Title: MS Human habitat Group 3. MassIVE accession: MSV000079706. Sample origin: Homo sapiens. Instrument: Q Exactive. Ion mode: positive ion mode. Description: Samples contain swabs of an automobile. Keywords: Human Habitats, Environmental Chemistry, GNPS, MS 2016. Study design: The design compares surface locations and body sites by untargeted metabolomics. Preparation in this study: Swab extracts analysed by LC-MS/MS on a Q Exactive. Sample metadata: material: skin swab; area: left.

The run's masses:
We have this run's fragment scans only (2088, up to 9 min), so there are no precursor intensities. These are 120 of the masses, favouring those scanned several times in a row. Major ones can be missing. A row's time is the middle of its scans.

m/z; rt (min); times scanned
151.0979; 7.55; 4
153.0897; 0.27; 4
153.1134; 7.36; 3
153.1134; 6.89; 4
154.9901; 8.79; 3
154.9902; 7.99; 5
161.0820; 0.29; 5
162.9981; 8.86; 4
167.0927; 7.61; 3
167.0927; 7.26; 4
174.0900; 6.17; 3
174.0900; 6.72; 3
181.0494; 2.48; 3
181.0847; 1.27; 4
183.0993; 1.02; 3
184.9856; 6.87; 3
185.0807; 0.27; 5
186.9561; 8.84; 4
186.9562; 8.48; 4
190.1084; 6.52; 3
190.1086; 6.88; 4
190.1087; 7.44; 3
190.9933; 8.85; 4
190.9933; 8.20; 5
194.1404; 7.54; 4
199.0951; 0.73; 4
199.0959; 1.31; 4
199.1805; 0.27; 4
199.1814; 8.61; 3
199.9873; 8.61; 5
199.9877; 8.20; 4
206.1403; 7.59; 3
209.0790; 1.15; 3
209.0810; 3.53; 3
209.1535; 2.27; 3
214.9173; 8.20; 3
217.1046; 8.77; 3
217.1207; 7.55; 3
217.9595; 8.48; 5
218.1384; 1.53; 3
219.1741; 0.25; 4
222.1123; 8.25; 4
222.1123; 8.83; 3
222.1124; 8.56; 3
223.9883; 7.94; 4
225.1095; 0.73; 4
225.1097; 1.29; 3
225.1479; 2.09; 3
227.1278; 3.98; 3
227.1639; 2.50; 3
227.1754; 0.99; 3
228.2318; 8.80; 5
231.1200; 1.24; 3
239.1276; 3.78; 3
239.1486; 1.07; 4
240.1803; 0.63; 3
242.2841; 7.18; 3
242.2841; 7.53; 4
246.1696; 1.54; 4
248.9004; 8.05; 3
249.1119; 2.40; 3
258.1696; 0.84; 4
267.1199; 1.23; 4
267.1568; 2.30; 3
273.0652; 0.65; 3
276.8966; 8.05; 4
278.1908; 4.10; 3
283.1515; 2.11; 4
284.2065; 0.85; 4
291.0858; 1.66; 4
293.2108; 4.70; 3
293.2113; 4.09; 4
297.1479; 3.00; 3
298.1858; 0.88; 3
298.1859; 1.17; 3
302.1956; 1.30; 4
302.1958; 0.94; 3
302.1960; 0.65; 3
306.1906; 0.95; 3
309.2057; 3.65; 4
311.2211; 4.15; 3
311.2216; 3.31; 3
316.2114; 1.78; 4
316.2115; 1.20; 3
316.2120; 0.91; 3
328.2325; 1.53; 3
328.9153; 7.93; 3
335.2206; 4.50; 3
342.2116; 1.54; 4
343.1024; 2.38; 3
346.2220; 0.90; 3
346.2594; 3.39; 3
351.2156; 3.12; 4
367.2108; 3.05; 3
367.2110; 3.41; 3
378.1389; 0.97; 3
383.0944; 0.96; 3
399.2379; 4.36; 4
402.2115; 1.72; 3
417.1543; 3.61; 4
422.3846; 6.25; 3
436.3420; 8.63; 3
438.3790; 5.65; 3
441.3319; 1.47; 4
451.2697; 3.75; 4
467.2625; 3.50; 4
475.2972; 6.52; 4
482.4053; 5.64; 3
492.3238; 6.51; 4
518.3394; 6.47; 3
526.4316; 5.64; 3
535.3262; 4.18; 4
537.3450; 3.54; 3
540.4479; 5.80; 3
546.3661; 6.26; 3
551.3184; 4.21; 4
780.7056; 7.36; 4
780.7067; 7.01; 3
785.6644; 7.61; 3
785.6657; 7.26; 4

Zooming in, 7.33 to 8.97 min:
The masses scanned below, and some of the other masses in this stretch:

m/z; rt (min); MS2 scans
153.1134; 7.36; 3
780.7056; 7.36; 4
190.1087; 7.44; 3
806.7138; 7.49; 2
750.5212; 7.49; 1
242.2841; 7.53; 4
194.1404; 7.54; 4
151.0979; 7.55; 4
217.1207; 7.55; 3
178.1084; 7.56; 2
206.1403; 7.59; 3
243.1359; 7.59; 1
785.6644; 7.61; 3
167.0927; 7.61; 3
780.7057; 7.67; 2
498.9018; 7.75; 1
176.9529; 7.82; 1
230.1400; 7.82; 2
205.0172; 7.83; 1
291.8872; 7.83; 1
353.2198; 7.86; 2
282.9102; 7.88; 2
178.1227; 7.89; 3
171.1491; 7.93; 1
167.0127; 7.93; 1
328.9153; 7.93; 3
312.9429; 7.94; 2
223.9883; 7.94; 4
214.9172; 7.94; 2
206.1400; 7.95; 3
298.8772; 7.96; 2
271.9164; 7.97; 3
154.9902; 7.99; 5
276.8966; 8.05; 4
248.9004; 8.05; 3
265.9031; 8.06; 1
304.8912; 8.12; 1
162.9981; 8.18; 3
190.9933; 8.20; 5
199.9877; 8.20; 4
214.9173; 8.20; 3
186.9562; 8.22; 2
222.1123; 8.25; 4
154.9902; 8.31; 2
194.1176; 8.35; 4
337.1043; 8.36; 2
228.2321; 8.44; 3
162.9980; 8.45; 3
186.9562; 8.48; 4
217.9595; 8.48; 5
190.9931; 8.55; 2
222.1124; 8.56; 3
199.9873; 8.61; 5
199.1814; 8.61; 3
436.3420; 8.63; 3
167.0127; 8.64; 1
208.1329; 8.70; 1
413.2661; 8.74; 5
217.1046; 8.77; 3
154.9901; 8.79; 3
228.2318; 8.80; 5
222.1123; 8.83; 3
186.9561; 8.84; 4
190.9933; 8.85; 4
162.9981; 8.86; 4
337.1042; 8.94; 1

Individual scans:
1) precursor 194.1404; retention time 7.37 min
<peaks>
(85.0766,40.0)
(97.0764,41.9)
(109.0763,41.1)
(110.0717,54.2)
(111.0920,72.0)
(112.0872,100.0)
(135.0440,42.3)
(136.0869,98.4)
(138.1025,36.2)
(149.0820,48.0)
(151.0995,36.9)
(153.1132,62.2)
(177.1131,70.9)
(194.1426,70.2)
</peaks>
Mass differences fit NH3 to 177.1131, C2H7N to 149.0820. Formula candidates: C9H16N5+, score 0.81. If C9H16N5+: fragments: 153.1132 C7H13N4+, 149.0820 C7H9N4+, 138.1025 C7H12N3+, 136.0869 C7H10N3+, 112.0872 C5H10N3+, 111.0920 C6H11N2+, 110.0717 C5H8N3+, 109.0763 C6H9N2+, 97.0764 C5H9N2+, 85.0766 C4H9N2+. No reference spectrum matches.

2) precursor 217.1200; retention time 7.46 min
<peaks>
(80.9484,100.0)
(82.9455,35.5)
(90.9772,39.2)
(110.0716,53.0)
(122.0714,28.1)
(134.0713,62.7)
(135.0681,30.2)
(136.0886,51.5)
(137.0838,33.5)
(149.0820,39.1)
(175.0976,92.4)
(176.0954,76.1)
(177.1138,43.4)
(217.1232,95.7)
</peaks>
Fragments with one fitting formula: 134.0713 C7H8N3+, 122.0714 C6H8N3+, 110.0716 C5H8N3+. Commonly read as 110.0716 (histidine immonium), though other structures fit. Formula: undetermined. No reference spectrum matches.

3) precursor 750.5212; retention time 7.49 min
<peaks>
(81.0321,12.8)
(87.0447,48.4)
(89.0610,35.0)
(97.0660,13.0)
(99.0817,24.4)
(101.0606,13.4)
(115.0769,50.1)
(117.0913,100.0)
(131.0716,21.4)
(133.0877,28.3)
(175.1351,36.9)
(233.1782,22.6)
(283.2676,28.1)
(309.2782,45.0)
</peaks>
Fragments with one fitting formula: 117.0913 C6H13O2+, 87.0447 C4H7O2+. Formula: undetermined. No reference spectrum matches.

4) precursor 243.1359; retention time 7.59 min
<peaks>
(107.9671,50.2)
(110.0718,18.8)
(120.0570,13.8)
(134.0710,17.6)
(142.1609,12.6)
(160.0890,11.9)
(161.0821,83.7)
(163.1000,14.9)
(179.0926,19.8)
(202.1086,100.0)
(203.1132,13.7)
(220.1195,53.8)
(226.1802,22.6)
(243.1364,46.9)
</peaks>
Ion formula C12H15N6+; adduct and structure open. This ion alone may not settle the call.

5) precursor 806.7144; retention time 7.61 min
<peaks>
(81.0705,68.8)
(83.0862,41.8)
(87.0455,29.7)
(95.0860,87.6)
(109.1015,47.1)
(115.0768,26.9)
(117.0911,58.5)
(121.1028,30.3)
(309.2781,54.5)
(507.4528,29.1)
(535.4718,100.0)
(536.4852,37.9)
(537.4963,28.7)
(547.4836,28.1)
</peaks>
Fragments with one fitting formula: 117.0911 C6H13O2+, 109.1015 C8H13+, 95.0860 C7H11+, 83.0862 C6H11+, 81.0705 C6H9+. Formula: undetermined. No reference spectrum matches.

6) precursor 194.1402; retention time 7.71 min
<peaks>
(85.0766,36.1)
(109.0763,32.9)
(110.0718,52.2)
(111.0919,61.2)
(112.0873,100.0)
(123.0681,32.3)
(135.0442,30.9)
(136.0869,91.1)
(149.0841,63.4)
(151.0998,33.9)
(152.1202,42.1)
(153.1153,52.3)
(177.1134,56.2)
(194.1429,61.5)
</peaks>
Mass differences fit NH3 to 177.1134. Fragments with one fitting formula: 136.0869 C7H10N3+, 112.0873 C5H10N3+, 111.0919 C6H11N2+, 109.0763 C6H9N2+, 85.0766 C4H9N2+. Formula: undetermined. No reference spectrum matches.

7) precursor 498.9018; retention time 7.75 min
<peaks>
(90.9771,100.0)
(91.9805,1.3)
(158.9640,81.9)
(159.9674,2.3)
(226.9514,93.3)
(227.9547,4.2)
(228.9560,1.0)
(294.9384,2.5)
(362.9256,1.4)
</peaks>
Reads as salt cluster ion.

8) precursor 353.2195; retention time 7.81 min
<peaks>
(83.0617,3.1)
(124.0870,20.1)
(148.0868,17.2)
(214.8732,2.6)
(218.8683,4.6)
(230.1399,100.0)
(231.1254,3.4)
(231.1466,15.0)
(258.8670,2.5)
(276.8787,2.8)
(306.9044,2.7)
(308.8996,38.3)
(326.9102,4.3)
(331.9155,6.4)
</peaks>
Probably not a sample metabolite as such: magnesium adduct ion, MgC13H35N3O4S+.

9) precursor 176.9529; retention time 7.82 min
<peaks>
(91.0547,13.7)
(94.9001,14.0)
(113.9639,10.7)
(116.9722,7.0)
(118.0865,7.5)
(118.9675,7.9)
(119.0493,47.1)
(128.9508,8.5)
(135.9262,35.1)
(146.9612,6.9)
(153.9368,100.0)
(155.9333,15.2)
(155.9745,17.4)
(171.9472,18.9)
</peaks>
Reads as inorganic or metal-containing ion.

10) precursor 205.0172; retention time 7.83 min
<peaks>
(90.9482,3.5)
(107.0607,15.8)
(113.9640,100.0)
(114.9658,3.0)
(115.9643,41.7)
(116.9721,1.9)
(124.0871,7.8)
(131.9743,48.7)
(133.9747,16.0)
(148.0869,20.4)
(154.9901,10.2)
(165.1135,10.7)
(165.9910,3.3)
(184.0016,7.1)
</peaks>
Reads as inorganic or metal-containing ion. A better scan would help confirm this.

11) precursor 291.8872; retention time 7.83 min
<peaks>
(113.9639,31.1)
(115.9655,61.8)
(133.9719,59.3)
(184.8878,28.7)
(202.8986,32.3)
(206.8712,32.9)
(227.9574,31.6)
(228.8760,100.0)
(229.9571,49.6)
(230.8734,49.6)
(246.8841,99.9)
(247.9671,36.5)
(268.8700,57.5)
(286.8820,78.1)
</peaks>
Reads as inorganic or metal-containing ion.

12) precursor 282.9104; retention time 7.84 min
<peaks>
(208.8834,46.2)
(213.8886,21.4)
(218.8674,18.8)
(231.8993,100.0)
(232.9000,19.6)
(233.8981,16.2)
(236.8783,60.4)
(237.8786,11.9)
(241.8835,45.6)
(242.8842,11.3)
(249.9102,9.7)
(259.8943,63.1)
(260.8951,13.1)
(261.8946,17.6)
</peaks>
Reads as inorganic or metal-containing ion.

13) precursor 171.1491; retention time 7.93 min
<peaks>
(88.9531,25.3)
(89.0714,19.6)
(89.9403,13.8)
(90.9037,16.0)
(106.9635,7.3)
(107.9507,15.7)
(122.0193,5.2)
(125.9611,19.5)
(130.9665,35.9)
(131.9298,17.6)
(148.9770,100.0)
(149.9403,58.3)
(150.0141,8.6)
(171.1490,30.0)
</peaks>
Tentative composition C9H19N2O+. The call may need more than this one scan. Much of the strong signal is not assigned to this ion.

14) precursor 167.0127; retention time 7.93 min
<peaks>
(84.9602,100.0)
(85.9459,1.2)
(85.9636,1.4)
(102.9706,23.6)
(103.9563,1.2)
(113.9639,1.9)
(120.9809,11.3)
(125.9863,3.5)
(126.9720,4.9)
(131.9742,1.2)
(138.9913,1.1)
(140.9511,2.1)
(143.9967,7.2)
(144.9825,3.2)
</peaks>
Reads as inorganic or metal-containing ion.

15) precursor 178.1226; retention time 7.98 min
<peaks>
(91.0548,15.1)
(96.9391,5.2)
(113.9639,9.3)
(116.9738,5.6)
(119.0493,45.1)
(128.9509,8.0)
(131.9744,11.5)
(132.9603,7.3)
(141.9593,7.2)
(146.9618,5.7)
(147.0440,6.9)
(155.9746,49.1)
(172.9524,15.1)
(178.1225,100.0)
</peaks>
Tentative composition C11H16NO+.

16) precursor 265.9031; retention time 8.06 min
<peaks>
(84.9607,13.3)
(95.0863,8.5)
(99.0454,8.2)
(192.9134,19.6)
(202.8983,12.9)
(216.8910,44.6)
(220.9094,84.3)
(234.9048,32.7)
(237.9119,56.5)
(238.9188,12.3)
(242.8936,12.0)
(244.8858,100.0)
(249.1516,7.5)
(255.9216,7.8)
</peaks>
Reads as inorganic or metal-containing ion.

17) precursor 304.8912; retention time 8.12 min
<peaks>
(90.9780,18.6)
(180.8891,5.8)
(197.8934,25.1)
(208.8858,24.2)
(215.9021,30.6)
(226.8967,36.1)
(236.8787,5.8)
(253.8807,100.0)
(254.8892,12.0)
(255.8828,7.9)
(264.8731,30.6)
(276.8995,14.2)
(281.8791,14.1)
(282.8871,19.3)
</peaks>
Reads as inorganic or metal-containing ion.

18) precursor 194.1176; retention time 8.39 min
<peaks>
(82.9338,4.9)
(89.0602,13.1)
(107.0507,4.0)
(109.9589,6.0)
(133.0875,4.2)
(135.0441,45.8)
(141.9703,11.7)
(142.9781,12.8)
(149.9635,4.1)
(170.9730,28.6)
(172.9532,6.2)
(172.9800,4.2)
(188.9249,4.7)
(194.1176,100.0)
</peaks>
Ion formula C11H16NO2+; adduct and structure open.

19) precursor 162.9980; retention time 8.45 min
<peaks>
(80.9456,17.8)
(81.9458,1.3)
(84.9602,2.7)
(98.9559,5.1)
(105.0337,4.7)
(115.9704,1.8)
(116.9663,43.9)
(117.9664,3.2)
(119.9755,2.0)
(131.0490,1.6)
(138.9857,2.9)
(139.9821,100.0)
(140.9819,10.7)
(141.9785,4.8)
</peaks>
Reads as inorganic or metal-containing ion.

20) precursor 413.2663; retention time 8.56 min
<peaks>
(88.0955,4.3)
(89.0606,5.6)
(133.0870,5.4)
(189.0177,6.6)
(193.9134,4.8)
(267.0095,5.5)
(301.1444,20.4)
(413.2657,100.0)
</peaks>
Ion formula C24H38NaO4+; adduct and structure open.

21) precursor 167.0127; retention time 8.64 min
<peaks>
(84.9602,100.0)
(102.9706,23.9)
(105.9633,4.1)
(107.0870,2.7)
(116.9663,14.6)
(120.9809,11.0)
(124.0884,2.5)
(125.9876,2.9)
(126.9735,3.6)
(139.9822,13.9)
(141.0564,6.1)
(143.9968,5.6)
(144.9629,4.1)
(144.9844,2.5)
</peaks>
Reads as inorganic or metal-containing ion.

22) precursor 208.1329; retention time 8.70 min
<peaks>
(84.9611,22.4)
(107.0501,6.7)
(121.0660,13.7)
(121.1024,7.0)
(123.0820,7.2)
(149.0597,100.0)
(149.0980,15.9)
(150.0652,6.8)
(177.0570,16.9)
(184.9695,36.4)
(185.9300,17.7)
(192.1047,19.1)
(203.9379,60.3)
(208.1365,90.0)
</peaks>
Mass differences fit C3H9N to 149.0597. Formula: undetermined. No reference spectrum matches.

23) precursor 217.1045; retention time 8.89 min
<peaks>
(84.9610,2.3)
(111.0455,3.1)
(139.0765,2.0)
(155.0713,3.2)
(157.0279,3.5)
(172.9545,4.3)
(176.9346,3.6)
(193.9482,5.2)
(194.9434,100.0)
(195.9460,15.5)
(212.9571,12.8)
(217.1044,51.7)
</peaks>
Reads as inorganic or metal-containing ion.

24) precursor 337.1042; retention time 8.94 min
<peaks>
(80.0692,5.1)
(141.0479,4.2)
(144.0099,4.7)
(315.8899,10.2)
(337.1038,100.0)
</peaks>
Ion formula C18H18NaO5+; adduct and structure open. This ion alone may not settle the call.

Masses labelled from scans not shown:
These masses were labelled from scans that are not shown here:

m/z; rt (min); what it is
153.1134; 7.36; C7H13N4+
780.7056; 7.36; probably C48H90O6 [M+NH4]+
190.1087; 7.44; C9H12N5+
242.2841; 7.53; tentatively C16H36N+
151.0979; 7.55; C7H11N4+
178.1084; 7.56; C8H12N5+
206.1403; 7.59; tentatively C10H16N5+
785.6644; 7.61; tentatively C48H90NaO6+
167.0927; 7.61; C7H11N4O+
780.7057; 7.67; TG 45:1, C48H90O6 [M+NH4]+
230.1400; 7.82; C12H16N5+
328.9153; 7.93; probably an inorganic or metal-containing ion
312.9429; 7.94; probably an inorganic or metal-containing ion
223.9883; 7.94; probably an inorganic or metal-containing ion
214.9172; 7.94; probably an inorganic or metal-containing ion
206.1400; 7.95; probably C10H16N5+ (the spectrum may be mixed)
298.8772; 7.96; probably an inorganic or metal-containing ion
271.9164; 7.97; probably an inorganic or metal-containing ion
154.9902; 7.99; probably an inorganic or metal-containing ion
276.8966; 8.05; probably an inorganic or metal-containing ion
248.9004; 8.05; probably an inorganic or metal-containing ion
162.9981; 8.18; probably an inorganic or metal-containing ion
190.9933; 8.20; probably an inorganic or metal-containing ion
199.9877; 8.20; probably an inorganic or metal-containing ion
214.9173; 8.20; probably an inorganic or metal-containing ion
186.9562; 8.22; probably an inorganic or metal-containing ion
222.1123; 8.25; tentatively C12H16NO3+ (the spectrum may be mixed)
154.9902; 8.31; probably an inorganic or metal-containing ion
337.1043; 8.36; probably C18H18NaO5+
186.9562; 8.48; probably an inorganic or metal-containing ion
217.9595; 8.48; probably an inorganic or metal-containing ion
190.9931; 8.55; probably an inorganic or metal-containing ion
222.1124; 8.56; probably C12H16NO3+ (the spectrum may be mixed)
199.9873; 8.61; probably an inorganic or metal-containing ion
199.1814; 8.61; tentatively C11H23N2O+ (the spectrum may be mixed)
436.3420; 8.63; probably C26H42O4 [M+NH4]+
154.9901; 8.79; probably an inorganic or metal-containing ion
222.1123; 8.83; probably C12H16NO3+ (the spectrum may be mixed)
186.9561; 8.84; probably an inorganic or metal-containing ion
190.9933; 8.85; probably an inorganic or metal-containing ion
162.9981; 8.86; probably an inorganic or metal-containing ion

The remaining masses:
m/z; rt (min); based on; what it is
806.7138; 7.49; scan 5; unknown
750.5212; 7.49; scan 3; unknown
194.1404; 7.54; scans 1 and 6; unknown
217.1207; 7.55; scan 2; unknown
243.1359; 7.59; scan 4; probably C12H15N6+
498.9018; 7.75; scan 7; probably a salt cluster ion
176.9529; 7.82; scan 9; probably an inorganic or metal-containing ion
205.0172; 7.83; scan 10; probably an inorganic or metal-containing ion
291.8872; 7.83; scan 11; probably an inorganic or metal-containing ion
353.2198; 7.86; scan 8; probably a magnesium adduct ion
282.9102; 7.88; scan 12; probably an inorganic or metal-containing ion
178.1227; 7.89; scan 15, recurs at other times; tentatively C11H16NO+ (perhaps background, or a peak's tail)
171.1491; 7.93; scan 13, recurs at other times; tentatively C9H19N2O+ (the spectrum may be mixed) (perhaps background, or a peak's tail)
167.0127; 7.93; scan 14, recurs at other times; probably an inorganic or metal-containing ion (perhaps background, or a peak's tail)
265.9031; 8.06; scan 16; probably an inorganic or metal-containing ion
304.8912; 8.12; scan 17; probably an inorganic or metal-containing ion
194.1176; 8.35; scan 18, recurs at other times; probably C11H16NO2+ (perhaps background, or a peak's tail)
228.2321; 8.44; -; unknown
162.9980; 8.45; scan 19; probably an inorganic or metal-containing ion
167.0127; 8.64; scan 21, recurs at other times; probably an inorganic or metal-containing ion (perhaps background, or a peak's tail)
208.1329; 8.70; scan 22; unknown
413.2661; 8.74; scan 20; probably C24H38NaO4+
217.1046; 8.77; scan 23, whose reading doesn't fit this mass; unknown
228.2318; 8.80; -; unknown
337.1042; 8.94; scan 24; probably C18H18NaO5+